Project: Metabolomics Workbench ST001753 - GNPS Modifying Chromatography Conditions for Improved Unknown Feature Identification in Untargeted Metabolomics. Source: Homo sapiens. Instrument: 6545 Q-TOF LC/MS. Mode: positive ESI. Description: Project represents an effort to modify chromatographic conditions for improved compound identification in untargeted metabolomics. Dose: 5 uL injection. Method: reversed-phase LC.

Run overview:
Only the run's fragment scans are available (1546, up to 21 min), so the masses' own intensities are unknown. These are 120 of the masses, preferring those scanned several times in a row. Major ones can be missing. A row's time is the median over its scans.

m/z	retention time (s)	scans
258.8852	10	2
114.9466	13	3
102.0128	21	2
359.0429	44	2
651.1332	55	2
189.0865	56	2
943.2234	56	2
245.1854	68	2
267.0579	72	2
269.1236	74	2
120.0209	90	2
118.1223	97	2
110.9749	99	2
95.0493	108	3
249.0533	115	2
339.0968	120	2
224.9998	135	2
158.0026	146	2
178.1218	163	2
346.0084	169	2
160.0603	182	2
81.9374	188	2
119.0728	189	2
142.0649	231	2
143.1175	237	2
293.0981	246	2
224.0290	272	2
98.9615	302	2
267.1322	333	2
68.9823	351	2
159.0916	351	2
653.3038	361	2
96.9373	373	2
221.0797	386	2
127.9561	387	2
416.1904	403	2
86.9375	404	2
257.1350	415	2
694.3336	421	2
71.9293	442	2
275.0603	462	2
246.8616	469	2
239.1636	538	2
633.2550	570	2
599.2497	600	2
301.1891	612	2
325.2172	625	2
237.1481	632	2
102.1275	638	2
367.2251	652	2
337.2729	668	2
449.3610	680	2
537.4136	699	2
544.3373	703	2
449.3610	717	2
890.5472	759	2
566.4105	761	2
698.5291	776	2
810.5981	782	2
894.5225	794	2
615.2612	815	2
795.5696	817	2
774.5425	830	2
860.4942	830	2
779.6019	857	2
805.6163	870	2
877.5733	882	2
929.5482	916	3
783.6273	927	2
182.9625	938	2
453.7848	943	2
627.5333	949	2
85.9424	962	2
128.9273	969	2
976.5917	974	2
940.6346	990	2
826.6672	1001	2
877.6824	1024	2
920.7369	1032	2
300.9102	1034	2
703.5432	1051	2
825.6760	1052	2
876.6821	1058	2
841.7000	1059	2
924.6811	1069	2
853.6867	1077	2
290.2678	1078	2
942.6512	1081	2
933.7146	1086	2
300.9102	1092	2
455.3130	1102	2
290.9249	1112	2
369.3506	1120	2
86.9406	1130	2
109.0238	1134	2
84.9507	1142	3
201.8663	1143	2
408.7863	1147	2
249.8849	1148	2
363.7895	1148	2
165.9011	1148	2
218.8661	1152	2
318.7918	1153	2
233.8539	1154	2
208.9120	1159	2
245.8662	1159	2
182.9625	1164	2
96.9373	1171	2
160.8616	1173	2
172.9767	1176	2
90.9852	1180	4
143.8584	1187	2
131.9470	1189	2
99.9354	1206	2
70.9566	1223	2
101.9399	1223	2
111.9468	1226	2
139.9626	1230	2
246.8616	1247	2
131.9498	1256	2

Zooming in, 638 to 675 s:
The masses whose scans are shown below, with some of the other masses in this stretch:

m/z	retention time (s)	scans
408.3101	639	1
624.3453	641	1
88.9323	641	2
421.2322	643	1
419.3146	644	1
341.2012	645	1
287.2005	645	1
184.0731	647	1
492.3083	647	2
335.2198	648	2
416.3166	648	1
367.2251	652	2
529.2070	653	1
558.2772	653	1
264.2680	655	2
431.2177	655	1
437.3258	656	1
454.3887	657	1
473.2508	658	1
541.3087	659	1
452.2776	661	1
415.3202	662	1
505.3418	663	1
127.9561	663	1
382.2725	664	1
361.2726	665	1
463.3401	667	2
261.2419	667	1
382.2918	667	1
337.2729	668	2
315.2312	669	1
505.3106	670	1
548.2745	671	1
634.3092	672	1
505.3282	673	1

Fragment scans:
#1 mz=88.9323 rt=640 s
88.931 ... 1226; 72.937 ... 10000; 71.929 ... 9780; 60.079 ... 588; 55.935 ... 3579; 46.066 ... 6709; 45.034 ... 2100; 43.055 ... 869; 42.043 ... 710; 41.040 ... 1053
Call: Likely iron adduct ion: FeHO2+. Confidence 0.97.

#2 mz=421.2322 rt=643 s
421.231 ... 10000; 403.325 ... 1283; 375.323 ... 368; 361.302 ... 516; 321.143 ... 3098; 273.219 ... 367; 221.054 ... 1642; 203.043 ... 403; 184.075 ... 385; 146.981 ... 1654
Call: [M+Na]+ of C18H39O7P; best candidate, uncertain: Tri(butoxyethyl)phosphate, CCCCOCCOP(=O)(OCCOCCCC)OCCOCCCC. Confidence 0.61. Likely class: Organic phosphoric acids and derivatives.
Peaks: 421.231 precursor; 321.143 C12H27NaO6P+ (loss of C6H12O); 221.054 C6H15NaO5P+; 203.043 C6H13NaO4P+; 146.981 C2H5NaO4P+
Candidates for C18H39O7P [M+Na]+, with the chance of each: Tri(butoxyethyl)phosphate, CCCCOCCOP(=O)(OCCOCCCC)OCCOCCCC (66%); none of these (34%)

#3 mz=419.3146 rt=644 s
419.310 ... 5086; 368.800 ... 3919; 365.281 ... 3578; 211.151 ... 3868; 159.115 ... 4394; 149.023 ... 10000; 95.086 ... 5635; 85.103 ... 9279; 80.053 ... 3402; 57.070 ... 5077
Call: Losses from the precursor: 3 H2O to 365.281. Small ions: 57.070 C4H9+. No formula scored well. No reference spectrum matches.

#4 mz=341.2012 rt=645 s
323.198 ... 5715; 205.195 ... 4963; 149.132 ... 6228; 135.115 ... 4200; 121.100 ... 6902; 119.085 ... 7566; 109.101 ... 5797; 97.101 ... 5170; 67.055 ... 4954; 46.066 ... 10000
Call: Small ions: 149.132 C11H17+, 119.085 C9H11+, 109.101 C8H13+, 97.101 C7H13+, 46.066 C2H8N+. No formula scored well. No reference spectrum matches.

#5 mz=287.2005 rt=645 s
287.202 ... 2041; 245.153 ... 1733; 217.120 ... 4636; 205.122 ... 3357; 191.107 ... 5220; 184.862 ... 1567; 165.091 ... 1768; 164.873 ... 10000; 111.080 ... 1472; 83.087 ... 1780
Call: Composition C19H27O2+; not identified further. Confidence 0.93.
Peaks: 287.202 precursor; 245.153 C16H21O2+ (loss of C3H6); 217.120 C14H17O2+ (loss of C5H10); 205.122 C13H17O2+ (loss of C6H10); 191.107 C12H15O2+ (loss of C7H12); 165.091 C10H13O2+ (loss of C9H14); 111.080 C7H11O+ (loss of C12H16O)
Candidates, with the chance of each: C=C(C)C1CCC(C)=CC1c1c(OC)cc(C)cc1OC as [M+H]+ (37%); Cannabidivarin, C=C(C)C1CCC(C)=CC1c1c(O)cc(CCC)cc1O as [M+H]+ (8%); C=C(C)C1CCC2(C)CC1c1c(O)cc(CCC)cc1O2 as [M+H]+ (6%); CCCc1cc(O)c2c(c1)OC1(C)CCC3C1C2C3(C)C as [M+H]+ (5%); Cannabiglendol, CCCc1cc(O)c2c(c1)OC1(C)CCC(C(C)(C)O)C2C1 as [M+H-H2O]+ (5%); none of these (39%)

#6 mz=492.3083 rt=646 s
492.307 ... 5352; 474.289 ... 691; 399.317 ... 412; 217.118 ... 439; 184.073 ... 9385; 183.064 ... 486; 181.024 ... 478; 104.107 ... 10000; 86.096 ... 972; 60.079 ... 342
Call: [M+H]+ of LPC 16:2, C24H46NO7P (rule-based lipid annotation). The chain is known only by its carbons and double bonds.
Peaks: 492.307 precursor; 184.073 C5H15NO4P+; 183.064 C9H11O4+; 181.024 C5H10O5P+; 104.107 C5H14NO+; 86.096 C5H12N+

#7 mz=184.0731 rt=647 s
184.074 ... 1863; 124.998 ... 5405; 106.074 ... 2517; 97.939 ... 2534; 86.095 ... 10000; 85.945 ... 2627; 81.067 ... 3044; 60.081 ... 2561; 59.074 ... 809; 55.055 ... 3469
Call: Composition C5H15NO4P+; not identified further.

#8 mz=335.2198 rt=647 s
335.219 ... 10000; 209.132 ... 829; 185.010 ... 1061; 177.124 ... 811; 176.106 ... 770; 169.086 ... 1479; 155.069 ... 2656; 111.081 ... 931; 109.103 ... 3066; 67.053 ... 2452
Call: Best ion formula, uncertain: C18H32NaO4+. This ion alone may not settle the call.

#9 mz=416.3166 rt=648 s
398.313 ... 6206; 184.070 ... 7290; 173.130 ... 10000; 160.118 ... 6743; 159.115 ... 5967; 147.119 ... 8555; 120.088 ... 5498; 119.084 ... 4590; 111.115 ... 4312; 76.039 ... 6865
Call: Small ions: 76.039 C2H6NO2+. No formula scored well. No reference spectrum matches.

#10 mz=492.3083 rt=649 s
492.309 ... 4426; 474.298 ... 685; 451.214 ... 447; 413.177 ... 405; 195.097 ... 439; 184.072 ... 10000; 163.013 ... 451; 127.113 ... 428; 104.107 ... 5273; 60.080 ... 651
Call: Level 3: LPC 16:2 | C24H46NO7P | [M+H]+. The chain is known only by its carbons and double bonds.
Peaks: 492.309 precursor; 474.298 C24H45NO6P+ (loss of H2O); 184.072 C5H15NO4P+; 104.107 C5H14NO+; 60.080 C3H10N+

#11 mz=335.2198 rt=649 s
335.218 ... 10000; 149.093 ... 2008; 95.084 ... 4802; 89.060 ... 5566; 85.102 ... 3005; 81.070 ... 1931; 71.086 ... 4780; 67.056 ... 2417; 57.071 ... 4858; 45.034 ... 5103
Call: Best ion formula, uncertain: C18H32NaO4+. This ion alone may not settle the call. Confidence 0.66.
Peaks: 335.218 precursor; 149.093 C8H14NaO+ (loss of C10H18O3); 95.084 C7H11+; 85.102 C6H13+; 81.070 C6H9+; 71.086 C5H11+; 45.034 C2H5O+

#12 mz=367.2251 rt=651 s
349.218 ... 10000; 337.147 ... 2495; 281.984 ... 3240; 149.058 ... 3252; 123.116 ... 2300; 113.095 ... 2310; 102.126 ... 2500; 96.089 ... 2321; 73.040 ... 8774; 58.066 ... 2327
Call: Small ions: 123.116 C9H15+, 102.126 C6H16N+, 73.040 C2H5N2O+, 58.066 C3H8N+. No formula scored well. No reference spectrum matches.

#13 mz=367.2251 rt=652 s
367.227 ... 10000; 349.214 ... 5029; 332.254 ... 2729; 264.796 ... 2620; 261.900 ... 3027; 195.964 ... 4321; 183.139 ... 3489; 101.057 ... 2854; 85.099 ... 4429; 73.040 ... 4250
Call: Losses from the precursor: H2O to 349.214. Small ions: 73.040 C2H5N2O+. No formula scored well. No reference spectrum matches.

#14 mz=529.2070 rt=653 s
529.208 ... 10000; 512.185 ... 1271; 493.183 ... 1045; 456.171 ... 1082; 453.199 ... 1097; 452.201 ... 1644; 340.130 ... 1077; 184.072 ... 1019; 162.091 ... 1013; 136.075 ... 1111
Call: Losses from the precursor: 2 H2O to 493.183. No formula scored well. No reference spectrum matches.

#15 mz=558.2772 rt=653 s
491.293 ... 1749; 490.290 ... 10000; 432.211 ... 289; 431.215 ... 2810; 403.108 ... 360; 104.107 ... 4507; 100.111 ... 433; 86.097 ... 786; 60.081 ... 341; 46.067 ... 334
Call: Small ions: 104.107 C5H14NO+, 86.097 C5H12N+. No formula scored well. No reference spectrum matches.

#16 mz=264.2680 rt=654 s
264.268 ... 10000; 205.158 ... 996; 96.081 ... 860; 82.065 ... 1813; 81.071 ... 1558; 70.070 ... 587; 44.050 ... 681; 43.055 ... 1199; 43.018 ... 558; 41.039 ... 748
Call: Best ion formula, uncertain: C18H34N+.

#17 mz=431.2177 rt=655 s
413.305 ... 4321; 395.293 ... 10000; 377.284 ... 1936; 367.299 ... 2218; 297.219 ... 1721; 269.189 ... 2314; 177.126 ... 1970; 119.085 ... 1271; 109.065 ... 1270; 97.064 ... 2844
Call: Small ions: 119.085 C9H11+. No formula scored well. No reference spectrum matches.

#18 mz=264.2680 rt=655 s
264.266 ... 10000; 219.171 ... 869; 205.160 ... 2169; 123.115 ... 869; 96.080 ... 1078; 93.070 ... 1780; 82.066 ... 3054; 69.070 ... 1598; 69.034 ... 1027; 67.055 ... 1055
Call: Best ion formula, uncertain: C18H34N+.

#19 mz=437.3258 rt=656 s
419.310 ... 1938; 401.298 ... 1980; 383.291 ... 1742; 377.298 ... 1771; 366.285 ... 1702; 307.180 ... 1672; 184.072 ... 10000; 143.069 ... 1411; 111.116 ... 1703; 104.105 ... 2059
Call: Losses from the precursor: 3 H2O to 383.291. Small ions: 111.116 C8H15+, 104.105 C5H14NO+. No formula scored well. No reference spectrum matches.

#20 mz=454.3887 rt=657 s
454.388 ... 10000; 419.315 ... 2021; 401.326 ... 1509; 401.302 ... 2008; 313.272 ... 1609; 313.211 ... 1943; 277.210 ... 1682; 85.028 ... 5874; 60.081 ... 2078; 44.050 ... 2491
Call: CAR 20:1, C27H51NO4, [M+H]+; acylcarnitine by its class-specific fragments.
Peaks: 454.388 precursor; 313.272 C19H37O3+ (loss of C8H15NO); 85.028 C4H5O2+; 60.081 C3H10N+; 44.050 C2H6N+

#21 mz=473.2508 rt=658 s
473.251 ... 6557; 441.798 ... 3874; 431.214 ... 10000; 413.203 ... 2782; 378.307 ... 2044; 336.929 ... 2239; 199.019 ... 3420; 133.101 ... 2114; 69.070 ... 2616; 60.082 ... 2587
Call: Small ions: 133.101 C10H13+, 69.070 C5H9+. No formula scored well. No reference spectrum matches.

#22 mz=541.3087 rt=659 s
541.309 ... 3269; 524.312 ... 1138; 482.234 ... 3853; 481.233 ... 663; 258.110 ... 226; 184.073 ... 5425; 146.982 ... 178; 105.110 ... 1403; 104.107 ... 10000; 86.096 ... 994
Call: Tentatively the lipid LPC 18:3 (C26H48NO7P, [M+Na]+). What was isolated is the M+1 isotope of that ion. Confidence 0.60.

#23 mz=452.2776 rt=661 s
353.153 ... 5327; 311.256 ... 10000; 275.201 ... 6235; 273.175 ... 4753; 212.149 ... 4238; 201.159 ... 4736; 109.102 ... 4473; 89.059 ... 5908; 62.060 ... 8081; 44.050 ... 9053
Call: Best ion formula, uncertain: C21H43NO7P+. Confidence 0.58.
Peaks: 311.256 C19H35O3+ (loss of C2H8NO4P); 275.201 C18H27O2+; 89.059 C4H9O2+; 62.060 C2H8NO+; 44.050 C2H6N+

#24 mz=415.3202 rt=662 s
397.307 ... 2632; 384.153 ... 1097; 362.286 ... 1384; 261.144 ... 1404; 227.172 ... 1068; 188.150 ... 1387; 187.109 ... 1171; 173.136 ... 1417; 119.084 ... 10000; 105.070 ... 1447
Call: Composition C27H43O3+; not identified further. Confidence 0.94.
Peaks: 397.307 C27H41O2+ (loss of H2O); 119.084 C9H11+; 105.070 C8H9+

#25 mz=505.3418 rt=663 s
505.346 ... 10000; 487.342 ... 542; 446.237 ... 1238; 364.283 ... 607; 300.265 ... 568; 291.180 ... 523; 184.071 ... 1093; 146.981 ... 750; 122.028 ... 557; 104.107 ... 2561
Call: Small ions: 104.107 C5H14NO+. No formula scored well. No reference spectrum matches.

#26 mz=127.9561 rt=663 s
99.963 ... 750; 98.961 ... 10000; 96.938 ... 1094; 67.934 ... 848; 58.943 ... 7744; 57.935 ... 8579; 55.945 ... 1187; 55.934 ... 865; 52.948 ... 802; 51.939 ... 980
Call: Likely inorganic or metal-containing ion. Confidence 0.80.

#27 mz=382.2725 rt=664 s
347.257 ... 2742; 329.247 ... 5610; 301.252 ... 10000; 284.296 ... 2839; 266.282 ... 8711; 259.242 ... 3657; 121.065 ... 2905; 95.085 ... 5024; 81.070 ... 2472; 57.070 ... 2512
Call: Tentatively the lipid SPBP 18:0;O2 (C18H40NO5P, [M+H]+). Confidence 0.61.
Peaks: 121.065 C8H9O+; 95.085 C7H11+; 81.070 C6H9+; 57.070 C4H9+

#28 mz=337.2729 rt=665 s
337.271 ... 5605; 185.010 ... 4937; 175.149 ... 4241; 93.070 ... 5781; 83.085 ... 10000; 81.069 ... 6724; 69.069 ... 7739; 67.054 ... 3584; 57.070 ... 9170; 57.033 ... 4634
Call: Composition C21H37O3+; not identified further. Confidence 0.97.
Peaks: 337.271 precursor; 93.070 C7H9+; 83.085 C6H11+; 81.069 C6H9+; 69.069 C5H9+; 67.054 C5H7+; 57.070 C4H9+; 57.033 C3H5O+

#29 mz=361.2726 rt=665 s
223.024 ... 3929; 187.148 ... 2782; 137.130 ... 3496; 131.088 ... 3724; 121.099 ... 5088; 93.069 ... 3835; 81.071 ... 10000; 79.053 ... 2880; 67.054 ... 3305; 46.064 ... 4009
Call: Best ion formula, uncertain: C23H37O3+. Much of the strong signal is not assigned to this ion.

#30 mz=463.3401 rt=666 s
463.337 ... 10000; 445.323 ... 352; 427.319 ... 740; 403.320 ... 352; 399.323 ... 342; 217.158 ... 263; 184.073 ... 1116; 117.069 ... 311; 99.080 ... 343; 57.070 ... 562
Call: Losses from the precursor: CH2O2 + H2O to 399.323. Small ions: 57.070 C4H9+. No formula scored well. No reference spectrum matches.

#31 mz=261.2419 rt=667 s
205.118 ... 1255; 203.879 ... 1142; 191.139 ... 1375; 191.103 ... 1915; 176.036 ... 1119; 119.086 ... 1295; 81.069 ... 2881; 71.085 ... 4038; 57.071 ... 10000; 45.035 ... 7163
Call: Small ions: 71.085 C5H11+, 57.071 C4H9+. No formula scored well. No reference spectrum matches.

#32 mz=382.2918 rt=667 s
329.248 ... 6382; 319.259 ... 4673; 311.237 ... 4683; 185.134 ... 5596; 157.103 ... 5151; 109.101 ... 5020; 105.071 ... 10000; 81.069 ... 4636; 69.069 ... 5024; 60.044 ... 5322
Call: Small ions: 109.101 C8H13+, 81.069 C6H9+, 69.069 C5H9+, 60.044 C2H6NO+. No formula scored well. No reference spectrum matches.

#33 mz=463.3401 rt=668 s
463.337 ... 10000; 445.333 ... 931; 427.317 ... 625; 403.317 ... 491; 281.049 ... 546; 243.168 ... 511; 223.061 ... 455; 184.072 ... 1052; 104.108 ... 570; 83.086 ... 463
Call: Losses from the precursor: 2 H2O to 427.317, C2H4O2 to 403.317. Small ions: 83.086 C6H11+. No formula scored well. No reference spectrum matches.

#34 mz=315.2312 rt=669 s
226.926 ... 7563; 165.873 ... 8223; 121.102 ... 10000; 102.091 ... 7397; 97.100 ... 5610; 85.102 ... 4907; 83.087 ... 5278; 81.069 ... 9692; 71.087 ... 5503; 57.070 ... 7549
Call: Best ion formula, uncertain: C21H31O2+. Much of the strong signal is not assigned to this ion.

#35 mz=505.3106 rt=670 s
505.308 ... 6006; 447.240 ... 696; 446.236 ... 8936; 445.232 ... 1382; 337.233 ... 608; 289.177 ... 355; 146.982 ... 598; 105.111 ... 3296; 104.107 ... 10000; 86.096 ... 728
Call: Losses from the precursor: C3H9N to 446.236. Small ions: 104.107 C5H14NO+, 86.096 C5H12N+. No formula scored well. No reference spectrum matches.

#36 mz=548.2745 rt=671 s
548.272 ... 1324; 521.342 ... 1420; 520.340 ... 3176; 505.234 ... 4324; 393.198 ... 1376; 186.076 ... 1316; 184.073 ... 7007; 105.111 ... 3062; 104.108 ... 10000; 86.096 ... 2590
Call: Tentatively the lipid LPE 22:6 (C27H44NO7P, [M+Na]+). This ion alone may not settle the call. Confidence 0.56.
Peaks: 548.272 precursor; 505.234 C25H39NaO7P+ (loss of C2H5N); 104.108 C5H14NO+; 86.096 C5H12N+

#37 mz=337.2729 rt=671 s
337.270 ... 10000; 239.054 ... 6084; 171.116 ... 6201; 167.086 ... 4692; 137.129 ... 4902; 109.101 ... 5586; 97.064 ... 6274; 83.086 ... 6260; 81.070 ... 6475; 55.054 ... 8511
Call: Best ion formula, uncertain: C21H37O3+. Confidence 0.87.
Peaks: 337.270 precursor; 171.116 C13H15+; 109.101 C8H13+; 97.064 C6H9O+; 83.086 C6H11+; 81.070 C6H9+; 55.054 C4H7+

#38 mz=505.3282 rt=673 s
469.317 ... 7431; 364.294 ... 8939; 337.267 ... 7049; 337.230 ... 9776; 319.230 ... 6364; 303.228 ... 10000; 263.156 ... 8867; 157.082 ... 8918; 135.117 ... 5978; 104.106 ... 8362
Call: Small ions: 135.117 C10H15+, 104.106 C5H14NO+. No formula scored well. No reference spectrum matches.

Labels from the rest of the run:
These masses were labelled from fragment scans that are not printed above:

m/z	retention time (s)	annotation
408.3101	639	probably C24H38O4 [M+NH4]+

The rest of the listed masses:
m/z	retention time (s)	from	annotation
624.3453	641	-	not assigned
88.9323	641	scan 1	probably an iron adduct ion
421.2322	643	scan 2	tentatively Tri(butoxyethyl)phosphate, C18H39O7P [M+Na]+, usually a lab contaminant
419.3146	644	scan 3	not assigned
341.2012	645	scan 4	not assigned
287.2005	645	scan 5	C19H27O2+
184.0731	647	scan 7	probably C5H15NO4P+
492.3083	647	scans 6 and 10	LPC 16:2, C24H46NO7P [M+H]+
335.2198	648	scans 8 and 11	tentatively C18H32NaO4+
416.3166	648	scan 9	not assigned
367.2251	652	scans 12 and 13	not assigned
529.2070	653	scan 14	not assigned
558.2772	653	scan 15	not assigned
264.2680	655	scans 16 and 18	tentatively C18H34N+
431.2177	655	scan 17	not assigned
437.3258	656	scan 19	not assigned
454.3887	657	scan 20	CAR 20:1, C27H51NO4 [M+H]+
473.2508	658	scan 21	not assigned
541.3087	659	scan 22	perhaps an isotope peak of C26H48NNaO7P+
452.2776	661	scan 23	tentatively C21H43NO7P+
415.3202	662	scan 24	C27H43O3+
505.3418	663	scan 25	not assigned
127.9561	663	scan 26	probably an inorganic or metal-containing ion
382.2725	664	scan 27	tentatively SPBP 18:0;O2, C18H40NO5P [M+H]+
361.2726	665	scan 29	tentatively C23H37O3+ (the spectrum may be mixed)
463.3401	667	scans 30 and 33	not assigned
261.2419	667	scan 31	not assigned
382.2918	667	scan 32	not assigned
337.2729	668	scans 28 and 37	C21H37O3+
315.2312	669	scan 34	tentatively C21H31O2+ (the spectrum may be mixed)
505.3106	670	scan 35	not assigned
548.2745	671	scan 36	tentatively LPE 22:6, C27H44NO7P [M+Na]+
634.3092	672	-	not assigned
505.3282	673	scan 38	not assigned